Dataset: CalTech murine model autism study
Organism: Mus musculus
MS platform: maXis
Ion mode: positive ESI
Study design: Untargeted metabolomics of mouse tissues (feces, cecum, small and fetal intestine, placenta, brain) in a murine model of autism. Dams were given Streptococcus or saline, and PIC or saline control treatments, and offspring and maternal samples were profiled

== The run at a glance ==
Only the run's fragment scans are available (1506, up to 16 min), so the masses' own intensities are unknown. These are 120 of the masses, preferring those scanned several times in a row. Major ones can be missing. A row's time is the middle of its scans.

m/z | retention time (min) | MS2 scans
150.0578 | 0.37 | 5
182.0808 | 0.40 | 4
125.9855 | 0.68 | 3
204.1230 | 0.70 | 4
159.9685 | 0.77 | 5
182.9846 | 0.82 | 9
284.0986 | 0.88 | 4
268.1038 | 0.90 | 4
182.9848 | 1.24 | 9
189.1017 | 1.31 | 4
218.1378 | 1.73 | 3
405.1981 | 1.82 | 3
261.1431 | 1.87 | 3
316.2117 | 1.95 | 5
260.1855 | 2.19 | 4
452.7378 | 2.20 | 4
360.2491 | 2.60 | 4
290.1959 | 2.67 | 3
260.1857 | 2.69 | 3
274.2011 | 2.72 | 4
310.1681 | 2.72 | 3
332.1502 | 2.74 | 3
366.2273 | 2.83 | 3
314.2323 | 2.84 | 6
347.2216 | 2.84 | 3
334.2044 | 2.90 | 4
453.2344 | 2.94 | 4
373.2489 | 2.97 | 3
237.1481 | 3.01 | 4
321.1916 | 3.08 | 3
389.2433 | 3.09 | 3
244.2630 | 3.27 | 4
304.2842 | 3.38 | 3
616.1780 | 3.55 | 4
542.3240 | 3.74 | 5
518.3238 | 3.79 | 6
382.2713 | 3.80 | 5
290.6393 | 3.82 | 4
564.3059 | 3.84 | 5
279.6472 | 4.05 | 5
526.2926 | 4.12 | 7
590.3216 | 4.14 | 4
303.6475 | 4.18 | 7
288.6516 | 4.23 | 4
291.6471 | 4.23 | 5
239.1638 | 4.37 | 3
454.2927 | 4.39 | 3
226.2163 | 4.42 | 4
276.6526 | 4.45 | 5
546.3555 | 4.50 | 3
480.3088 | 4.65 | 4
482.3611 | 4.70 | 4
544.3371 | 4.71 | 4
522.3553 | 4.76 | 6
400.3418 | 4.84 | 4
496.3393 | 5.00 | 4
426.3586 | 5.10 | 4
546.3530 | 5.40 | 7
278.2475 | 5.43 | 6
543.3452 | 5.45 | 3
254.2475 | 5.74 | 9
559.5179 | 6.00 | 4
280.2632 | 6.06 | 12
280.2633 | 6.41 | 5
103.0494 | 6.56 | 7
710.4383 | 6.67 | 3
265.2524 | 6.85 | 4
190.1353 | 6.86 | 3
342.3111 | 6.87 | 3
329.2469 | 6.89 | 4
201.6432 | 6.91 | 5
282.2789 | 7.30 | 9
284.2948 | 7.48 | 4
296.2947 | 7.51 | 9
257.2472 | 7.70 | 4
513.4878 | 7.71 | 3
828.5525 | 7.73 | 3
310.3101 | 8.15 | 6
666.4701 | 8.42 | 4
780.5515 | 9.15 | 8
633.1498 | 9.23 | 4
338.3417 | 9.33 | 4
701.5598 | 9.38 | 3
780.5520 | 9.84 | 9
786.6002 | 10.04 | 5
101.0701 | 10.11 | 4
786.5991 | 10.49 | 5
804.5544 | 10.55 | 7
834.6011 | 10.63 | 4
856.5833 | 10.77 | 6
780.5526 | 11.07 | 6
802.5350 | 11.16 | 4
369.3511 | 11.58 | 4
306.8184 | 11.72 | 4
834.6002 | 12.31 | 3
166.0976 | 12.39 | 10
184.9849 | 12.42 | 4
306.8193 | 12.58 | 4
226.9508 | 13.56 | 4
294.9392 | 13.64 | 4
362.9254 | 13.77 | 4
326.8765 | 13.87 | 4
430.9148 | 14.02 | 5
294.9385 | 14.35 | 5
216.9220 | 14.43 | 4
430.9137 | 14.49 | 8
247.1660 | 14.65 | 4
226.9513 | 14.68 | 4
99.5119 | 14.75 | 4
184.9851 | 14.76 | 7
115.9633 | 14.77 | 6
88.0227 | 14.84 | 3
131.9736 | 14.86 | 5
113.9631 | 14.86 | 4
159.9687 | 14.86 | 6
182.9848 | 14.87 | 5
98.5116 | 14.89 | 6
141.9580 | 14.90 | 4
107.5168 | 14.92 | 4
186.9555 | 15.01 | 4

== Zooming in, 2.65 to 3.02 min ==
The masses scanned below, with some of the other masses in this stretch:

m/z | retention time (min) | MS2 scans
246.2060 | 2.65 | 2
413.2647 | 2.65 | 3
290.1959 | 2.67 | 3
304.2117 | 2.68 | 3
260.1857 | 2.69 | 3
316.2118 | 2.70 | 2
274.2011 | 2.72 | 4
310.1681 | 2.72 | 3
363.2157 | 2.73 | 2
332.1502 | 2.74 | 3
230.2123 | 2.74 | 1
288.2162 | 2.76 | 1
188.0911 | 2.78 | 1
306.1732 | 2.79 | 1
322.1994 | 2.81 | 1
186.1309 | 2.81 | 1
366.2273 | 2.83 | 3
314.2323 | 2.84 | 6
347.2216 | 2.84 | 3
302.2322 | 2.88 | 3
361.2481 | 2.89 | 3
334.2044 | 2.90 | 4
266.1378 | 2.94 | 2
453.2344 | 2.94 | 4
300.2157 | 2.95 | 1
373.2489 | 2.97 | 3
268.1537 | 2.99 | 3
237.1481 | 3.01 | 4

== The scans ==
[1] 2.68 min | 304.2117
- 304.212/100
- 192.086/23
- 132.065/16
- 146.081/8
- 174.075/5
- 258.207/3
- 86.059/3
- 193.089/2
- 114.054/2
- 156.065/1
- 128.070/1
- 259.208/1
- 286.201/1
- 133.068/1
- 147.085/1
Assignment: Likely formula C15H29NO5 ([M+H]+, ion C15H30NO5+).
Peak formulas, by exact mass:
- 86.059 C4H8NO+
- 114.054 C5H8NO2+
- 128.070 C6H10NO2+
- 132.065 C5H10NO3+
- 146.081 C6H12NO3+
- 156.065 C7H10NO3+
- 174.075 C7H12NO4+
- 192.086 C7H14NO5+
- 304.212 precursor

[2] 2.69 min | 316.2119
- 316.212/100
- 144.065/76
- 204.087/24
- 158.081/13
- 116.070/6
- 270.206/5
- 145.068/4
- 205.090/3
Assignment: Likely formula C16H29NO5 ([M+H]+, ion C16H30NO5+).
Peak formulas, by exact mass:
- 116.070 C5H10NO2+
- 144.065 C6H10NO3+
- 158.081 C7H12NO3+
- 204.087 C8H14NO5+
- 270.206 C15H28NO3+ (CH2O2 lost)
- 316.212 precursor

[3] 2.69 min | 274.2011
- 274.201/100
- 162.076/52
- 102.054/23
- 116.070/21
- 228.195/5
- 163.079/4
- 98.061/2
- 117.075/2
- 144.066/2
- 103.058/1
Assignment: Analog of aminoadipic-acid-C10:0 (CCCCCCCCCC(=O)NC(CCCC(=O)O)C(=O)O); mass difference -42.0106, -C2H2O. Likely C14H27NO4, observed as [M+H]+. The formula is firmer than the structure.
Peak formulas, by exact mass:
- 102.054 C4H8NO2+
- 116.070 C5H10NO2+
- 144.066 C6H10NO3+
- 162.076 C6H12NO4+
- 228.195 C13H26NO2+ (CH2O2 lost)
- 274.201 precursor

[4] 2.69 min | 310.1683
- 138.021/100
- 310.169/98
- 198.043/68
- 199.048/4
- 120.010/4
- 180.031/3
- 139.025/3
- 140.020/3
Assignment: Tentative formulas, best first: C13H28NO5S+ 0.82. Top candidate: [M+H]+ of C13H27NO5S. If C13H28NO5S+: fragment formulas: 198.043 C5H12NO5S+, 138.021 C3H8NO3S+, 120.010 C3H6NO2S+.

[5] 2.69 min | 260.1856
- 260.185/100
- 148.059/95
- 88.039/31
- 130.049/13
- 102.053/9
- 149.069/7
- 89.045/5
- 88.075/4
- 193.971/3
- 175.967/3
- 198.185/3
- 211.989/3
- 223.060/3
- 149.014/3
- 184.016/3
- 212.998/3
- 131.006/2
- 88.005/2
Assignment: Ion formula probably C13H26NO4+. A better scan would help confirm this.
Peak formulas, by exact mass:
- 88.039 C3H6NO2+
- 88.075 C4H10NO+
- 130.049 C5H8NO3+
- 148.059 C5H10NO4+
- 260.185 precursor

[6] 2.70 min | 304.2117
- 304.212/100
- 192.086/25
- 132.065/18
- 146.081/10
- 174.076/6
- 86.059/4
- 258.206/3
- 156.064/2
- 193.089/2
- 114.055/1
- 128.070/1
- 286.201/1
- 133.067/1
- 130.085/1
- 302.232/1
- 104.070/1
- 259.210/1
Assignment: Likely formula C15H29NO5 ([M+H]+, ion C15H30NO5+).
Peak formulas, by exact mass:
- 86.059 C4H8NO+
- 114.055 C5H8NO2+
- 128.070 C6H10NO2+
- 132.065 C5H10NO3+
- 146.081 C6H12NO3+
- 174.076 C7H12NO4+
- 192.086 C7H14NO5+
- 258.206 C14H28NO3+ (CH2O2 lost)
- 286.201 C15H28NO4+ (H2O lost)
- 304.212 precursor

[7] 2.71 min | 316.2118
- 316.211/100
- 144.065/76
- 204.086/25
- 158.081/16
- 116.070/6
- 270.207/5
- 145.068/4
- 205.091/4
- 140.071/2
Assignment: Likely formula C16H29NO5 ([M+H]+, ion C16H30NO5+).
Peak formulas, by exact mass:
- 116.070 C5H10NO2+
- 144.065 C6H10NO3+
- 158.081 C7H12NO3+
- 204.086 C8H14NO5+
- 316.211 precursor

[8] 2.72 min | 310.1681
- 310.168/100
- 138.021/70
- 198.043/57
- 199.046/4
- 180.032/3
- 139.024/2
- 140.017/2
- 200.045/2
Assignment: Tentative formulas, best first: C13H28NO5S+ 0.83. Top candidate: [M+H]+ of C13H27NO5S. If C13H28NO5S+: assigned ions: 198.043 C5H12NO5S+, 138.021 C3H8NO3S+.

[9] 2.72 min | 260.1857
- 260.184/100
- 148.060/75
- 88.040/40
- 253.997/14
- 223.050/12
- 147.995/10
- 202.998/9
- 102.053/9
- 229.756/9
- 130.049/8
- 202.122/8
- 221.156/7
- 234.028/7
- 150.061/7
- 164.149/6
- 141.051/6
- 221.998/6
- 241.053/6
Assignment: Ion formula probably C13H26NO4+.

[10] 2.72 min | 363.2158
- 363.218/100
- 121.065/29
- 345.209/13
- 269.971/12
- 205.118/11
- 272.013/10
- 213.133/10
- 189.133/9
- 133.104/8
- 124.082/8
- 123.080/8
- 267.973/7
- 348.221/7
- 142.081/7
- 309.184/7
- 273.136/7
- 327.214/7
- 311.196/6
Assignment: Losses from the precursor: 3 H2O to 309.184. Low-mass fragments fit 123.080 C8H11O+, 121.065 C8H9O+.

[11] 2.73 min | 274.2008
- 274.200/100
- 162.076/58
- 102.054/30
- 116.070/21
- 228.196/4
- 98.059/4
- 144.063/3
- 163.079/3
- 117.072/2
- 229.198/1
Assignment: Likely formula C14H27NO4 ([M+H]+, ion C14H28NO4+).
Peak formulas, by exact mass:
- 98.059 C5H8NO+
- 102.054 C4H8NO2+
- 116.070 C5H10NO2+
- 162.076 C6H12NO4+
- 274.200 precursor

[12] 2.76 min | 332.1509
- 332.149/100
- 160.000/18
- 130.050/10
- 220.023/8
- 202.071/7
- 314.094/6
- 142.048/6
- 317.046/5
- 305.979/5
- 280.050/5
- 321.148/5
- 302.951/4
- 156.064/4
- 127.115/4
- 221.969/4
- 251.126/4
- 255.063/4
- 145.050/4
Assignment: Low-mass fragments fit 145.050 C7H5N4+, 130.050 C5H8NO3+.

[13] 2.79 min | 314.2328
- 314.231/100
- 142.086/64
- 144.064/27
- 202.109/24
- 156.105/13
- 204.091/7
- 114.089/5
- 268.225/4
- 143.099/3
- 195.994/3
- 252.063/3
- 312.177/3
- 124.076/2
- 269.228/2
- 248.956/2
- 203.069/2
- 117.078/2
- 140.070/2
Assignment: Ion formula probably C17H32NO4+.
Peak formulas, by exact mass:
- 142.086 C7H12NO2+
- 144.064 C6H10NO3+
- 268.225 C16H30NO2+ (CH2O2 lost)
- 314.231 precursor

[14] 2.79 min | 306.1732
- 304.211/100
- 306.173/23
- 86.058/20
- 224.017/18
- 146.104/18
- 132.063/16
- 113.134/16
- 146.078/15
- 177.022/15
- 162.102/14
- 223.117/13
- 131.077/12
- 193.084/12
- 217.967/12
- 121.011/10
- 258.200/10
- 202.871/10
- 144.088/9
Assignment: Low-mass fragments fit 162.102 C9H12N3+.

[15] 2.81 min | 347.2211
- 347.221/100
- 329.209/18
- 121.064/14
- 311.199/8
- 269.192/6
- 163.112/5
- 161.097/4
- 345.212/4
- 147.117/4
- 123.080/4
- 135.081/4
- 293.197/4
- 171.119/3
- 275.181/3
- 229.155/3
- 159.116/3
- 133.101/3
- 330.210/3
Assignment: Composition C21H31O4+; not identified further.
Peak formulas, by exact mass:
- 121.064 C8H9O+
- 123.080 C8H11O+
- 133.101 C10H13+
- 147.117 C11H15+
- 159.116 C12H15+
- 163.112 C11H15O+
- 311.199 C21H27O2+ (2 H2O lost)
- 329.209 C21H29O3+ (H2O lost)
- 347.221 precursor
Chance of each structure for C21H30O4 [M+H]+:
- 21-Deoxycortisol, CC(=O)C1(O)CCC2C3CCC4=CC(=O)CCC4(C)C3C(O)CC21C, p=0.10
- Corticosterone, CC12CCC(=O)C=C1CCC1C2C(O)CC2(C)C(C(=O)CO)CCC12, p=0.09
- 19-Hydroxydeoxycorticosterone, CC12CCC3C(CCC4=CC(=O)CCC43CO)C1CCC2C(=O)CO, p=0.05
- none of these, p=0.76

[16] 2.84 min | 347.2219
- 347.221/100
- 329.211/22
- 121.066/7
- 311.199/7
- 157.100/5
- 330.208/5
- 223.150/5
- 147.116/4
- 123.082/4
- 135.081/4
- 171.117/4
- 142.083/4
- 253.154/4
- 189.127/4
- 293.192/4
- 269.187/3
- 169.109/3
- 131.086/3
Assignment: Composition C21H31O4+; not identified further.

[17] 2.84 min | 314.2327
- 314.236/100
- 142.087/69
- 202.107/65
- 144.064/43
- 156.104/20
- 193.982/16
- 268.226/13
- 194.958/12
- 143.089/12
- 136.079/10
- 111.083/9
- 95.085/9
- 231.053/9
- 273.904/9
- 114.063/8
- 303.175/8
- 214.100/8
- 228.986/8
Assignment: Losses from the precursor: CH2O2 to 268.226. Low-mass fragments fit 95.085 C7H11+.

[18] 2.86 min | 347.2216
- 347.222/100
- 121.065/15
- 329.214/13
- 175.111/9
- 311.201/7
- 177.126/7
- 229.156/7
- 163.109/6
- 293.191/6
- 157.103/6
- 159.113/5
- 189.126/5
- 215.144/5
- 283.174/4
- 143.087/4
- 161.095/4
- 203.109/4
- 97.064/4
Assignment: Composition C21H31O4+; not identified further.

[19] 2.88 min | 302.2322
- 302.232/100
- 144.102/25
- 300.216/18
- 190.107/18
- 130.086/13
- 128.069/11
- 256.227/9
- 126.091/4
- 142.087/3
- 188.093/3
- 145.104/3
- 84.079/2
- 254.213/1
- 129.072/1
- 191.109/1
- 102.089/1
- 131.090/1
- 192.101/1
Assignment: Composition C16H32NO4+; not identified further.
Peak formulas, by exact mass:
- 126.091 C7H12NO+
- 128.069 C6H10NO2+
- 130.086 C6H12NO2+
- 144.102 C7H14NO2+
- 190.107 C8H16NO4+
- 256.227 C15H30NO2+ (CH2O2 lost)
- 302.232 precursor

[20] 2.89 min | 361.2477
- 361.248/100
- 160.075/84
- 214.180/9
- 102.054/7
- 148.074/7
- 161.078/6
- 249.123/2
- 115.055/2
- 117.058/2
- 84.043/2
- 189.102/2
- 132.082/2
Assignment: Likely formula C21H32N2O3 ([M+H]+, ion C21H33N2O3+).
Peak formulas, by exact mass:
- 102.054 C4H8NO2+
- 148.074 C9H10NO+
- 160.075 C10H10NO+
- 214.180 C12H24NO2+
- 361.248 precursor
Chance of each structure for C21H32N2O3 [M+H]+:
- CCCCCCCCOC(=O)CCNCCc1c[nH]c2ccc(O)cc12 (in silico), p=0.09
- CCCCC(CC)COC(=O)CCNCCc1c[nH]c2ccc(O)cc12 (in silico), p=0.08
- none of these, p=0.83

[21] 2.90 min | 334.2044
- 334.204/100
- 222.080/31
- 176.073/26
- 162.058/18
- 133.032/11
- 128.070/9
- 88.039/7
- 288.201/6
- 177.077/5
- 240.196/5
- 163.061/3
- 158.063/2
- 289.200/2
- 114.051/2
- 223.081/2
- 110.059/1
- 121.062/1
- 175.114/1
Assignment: Likely formula C16H31NO4S ([M+H]+, ion C16H32NO4S+). Class: Carboxylic acids and derivatives.
Peak formulas, by exact mass:
- 88.039 C3H6NO2+
- 110.059 C6H8NO+
- 128.070 C6H10NO2+
- 133.032 C5H9O2S+
- 158.063 C7H12NOS+
- 162.058 C6H12NO2S+
- 176.073 C7H14NO2S+
- 240.196 C14H26NO2+ (C2H6O2S lost)
- 334.204 precursor

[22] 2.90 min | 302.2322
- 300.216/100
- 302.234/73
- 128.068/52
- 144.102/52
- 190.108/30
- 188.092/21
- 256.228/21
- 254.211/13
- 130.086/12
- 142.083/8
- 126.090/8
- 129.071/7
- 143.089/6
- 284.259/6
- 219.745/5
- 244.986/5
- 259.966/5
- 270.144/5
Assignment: Low-mass fragments fit 144.102 C7H14NO2+, 130.086 C6H12NO2+.

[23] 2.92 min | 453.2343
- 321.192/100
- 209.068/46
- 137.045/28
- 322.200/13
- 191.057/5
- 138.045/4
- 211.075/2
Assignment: Likely formula C21H32N4O7 ([M+H]+, ion C21H33N4O7+).
Peak formulas, by exact mass:
- 137.045 C5H5N4O+
- 209.068 C10H11NO4+•
- 322.200 C18H28NO4+
Chance of each structure for C21H32N4O7 [M+H]+:
- CCCCCCCCOC(=O)CCn1cnc2c(ncn2C2OC(CO)C(O)C2O)c1=O (in silico), p=0.21
- none of these, p=0.79

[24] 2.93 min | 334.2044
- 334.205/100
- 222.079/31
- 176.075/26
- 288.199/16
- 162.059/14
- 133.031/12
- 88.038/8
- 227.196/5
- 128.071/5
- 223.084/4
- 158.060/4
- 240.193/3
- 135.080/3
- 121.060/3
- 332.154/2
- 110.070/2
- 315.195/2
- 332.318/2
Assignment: Losses from the precursor: CH2O2 to 288.199. Low-mass fragments fit 110.070 C5H8N3+, 88.038 C3H6NO2+.

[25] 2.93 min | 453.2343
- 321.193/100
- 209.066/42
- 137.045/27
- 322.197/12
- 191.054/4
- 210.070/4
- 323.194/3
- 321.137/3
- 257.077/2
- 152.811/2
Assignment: Likely formula C21H32N4O7 ([M+H]+, ion C21H33N4O7+).
Peak formulas, by exact mass:
- 191.054 C7H11O6+
- 321.193 C18H27NO4+•
Chance of each structure for C21H32N4O7 [M+H]+:
- CCCCCCCCOC(=O)CCn1cnc2c(ncn2C2OC(CO)C(O)C2O)c1=O (in silico), p=0.21
- none of these, p=0.79

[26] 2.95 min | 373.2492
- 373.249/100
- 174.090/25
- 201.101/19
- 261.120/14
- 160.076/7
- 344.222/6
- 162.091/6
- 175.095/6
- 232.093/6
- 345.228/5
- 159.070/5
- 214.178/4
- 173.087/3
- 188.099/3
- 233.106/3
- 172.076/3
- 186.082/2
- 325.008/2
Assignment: Ion formula probably C22H33N2O3+. A better scan would help confirm this.
Peak formulas, by exact mass:
- 162.091 C10H12NO+
- 172.076 C11H10NO+
- 174.090 C11H12NO+
- 201.101 C12H13N2O+
- 214.178 C12H24NO2+
- 344.222 C21H30NO3+ (CH3N lost)
- 345.228 C21H31NO3+•
- 373.249 precursor

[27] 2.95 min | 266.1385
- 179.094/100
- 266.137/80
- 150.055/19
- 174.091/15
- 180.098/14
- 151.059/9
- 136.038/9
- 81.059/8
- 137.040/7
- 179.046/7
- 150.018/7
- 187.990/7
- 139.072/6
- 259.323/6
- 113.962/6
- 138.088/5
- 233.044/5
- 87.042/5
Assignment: Ion formula probably C14H20NO4+.
Peak formulas, by exact mass:
- 136.038 C7H6NO2+
- 150.018 C7H4NO3+
- 150.055 C8H8NO2+
- 174.091 C11H12NO+ (C3H8O3 lost)
- 179.094 C10H13NO2+•
- 266.137 precursor

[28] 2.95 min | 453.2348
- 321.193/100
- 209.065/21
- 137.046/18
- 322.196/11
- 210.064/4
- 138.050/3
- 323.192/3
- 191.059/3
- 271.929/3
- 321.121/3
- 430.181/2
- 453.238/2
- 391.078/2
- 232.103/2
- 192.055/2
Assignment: Likely formula C21H32N4O7 ([M+H]+, ion C21H33N4O7+).
Peak formulas, by exact mass:
- 137.046 C5H5N4O+
- 321.193 C18H27NO4+•
Chance of each structure for C21H32N4O7 [M+H]+:
- CCCCCCCCOC(=O)CCn1cnc2c(ncn2C2OC(CO)C(O)C2O)c1=O (in silico), p=0.21
- none of these, p=0.79

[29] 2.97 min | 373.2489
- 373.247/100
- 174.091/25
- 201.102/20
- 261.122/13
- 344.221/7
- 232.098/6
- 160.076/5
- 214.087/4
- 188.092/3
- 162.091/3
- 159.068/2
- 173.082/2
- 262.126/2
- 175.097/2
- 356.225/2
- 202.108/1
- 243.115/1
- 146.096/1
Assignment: Likely formula C22H32N2O3 ([M+H]+, ion C22H33N2O3+). A better scan would help confirm this.
Peak formulas, by exact mass:
- 146.096 C10H12N+
- 160.076 C10H10NO+
- 162.091 C10H12NO+
- 174.091 C11H12NO+
- 201.102 C12H13N2O+
- 261.122 C14H17N2O3+
- 344.221 C21H30NO3+ (CH3N lost)
- 373.247 precursor

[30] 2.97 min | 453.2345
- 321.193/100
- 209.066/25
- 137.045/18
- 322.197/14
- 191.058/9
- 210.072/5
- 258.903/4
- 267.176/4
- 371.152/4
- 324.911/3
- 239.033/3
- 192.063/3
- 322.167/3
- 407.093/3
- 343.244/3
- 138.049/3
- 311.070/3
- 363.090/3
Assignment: Likely formula C21H32N4O7 ([M+H]+, ion C21H33N4O7+).
Peak formulas, by exact mass:
- 137.045 C5H5N4O+
- 209.066 C8H9N4O3+
- 321.193 C18H27NO4+•
Chance of each structure for C21H32N4O7 [M+H]+:
- CCCCCCCCOC(=O)CCn1cnc2c(ncn2C2OC(CO)C(O)C2O)c1=O (in silico), p=0.21
- none of these, p=0.79

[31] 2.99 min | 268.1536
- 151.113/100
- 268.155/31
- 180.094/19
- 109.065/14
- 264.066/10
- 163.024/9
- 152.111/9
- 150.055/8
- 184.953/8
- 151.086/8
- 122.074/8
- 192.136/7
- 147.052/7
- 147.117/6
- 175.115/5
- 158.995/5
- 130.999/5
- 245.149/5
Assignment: Low-mass fragments fit 109.065 C7H9O+.

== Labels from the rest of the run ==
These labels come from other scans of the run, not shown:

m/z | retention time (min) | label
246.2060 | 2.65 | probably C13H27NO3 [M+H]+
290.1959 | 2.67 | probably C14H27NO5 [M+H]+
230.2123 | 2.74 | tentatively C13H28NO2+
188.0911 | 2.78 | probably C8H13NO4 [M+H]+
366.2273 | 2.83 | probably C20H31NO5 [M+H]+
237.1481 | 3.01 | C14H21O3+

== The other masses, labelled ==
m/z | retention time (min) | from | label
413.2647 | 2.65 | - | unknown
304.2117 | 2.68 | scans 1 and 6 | probably C15H29NO5 [M+H]+
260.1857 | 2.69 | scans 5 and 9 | tentatively C13H26NO4+
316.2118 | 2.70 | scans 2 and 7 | probably C16H29NO5 [M+H]+
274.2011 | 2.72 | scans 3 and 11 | probably C14H27NO4 [M+H]+
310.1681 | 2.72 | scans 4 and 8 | unknown
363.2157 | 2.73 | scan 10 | unknown
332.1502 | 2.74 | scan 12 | unknown
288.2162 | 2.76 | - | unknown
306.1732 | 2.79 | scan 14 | unknown
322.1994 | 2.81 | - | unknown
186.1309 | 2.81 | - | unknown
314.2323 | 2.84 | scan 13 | tentatively C17H32NO4+
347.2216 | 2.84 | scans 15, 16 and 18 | C21H31O4+
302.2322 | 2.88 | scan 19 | C16H32NO4+
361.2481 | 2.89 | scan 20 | probably C21H32N2O3 [M+H]+
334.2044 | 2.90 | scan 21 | probably C16H31NO4S [M+H]+
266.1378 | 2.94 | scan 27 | tentatively C14H20NO4+
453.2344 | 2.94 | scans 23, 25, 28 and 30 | probably C21H32N4O7 [M+H]+
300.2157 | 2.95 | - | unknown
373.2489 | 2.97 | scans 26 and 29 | probably C22H32N2O3 [M+H]+
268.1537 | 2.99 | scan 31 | unknown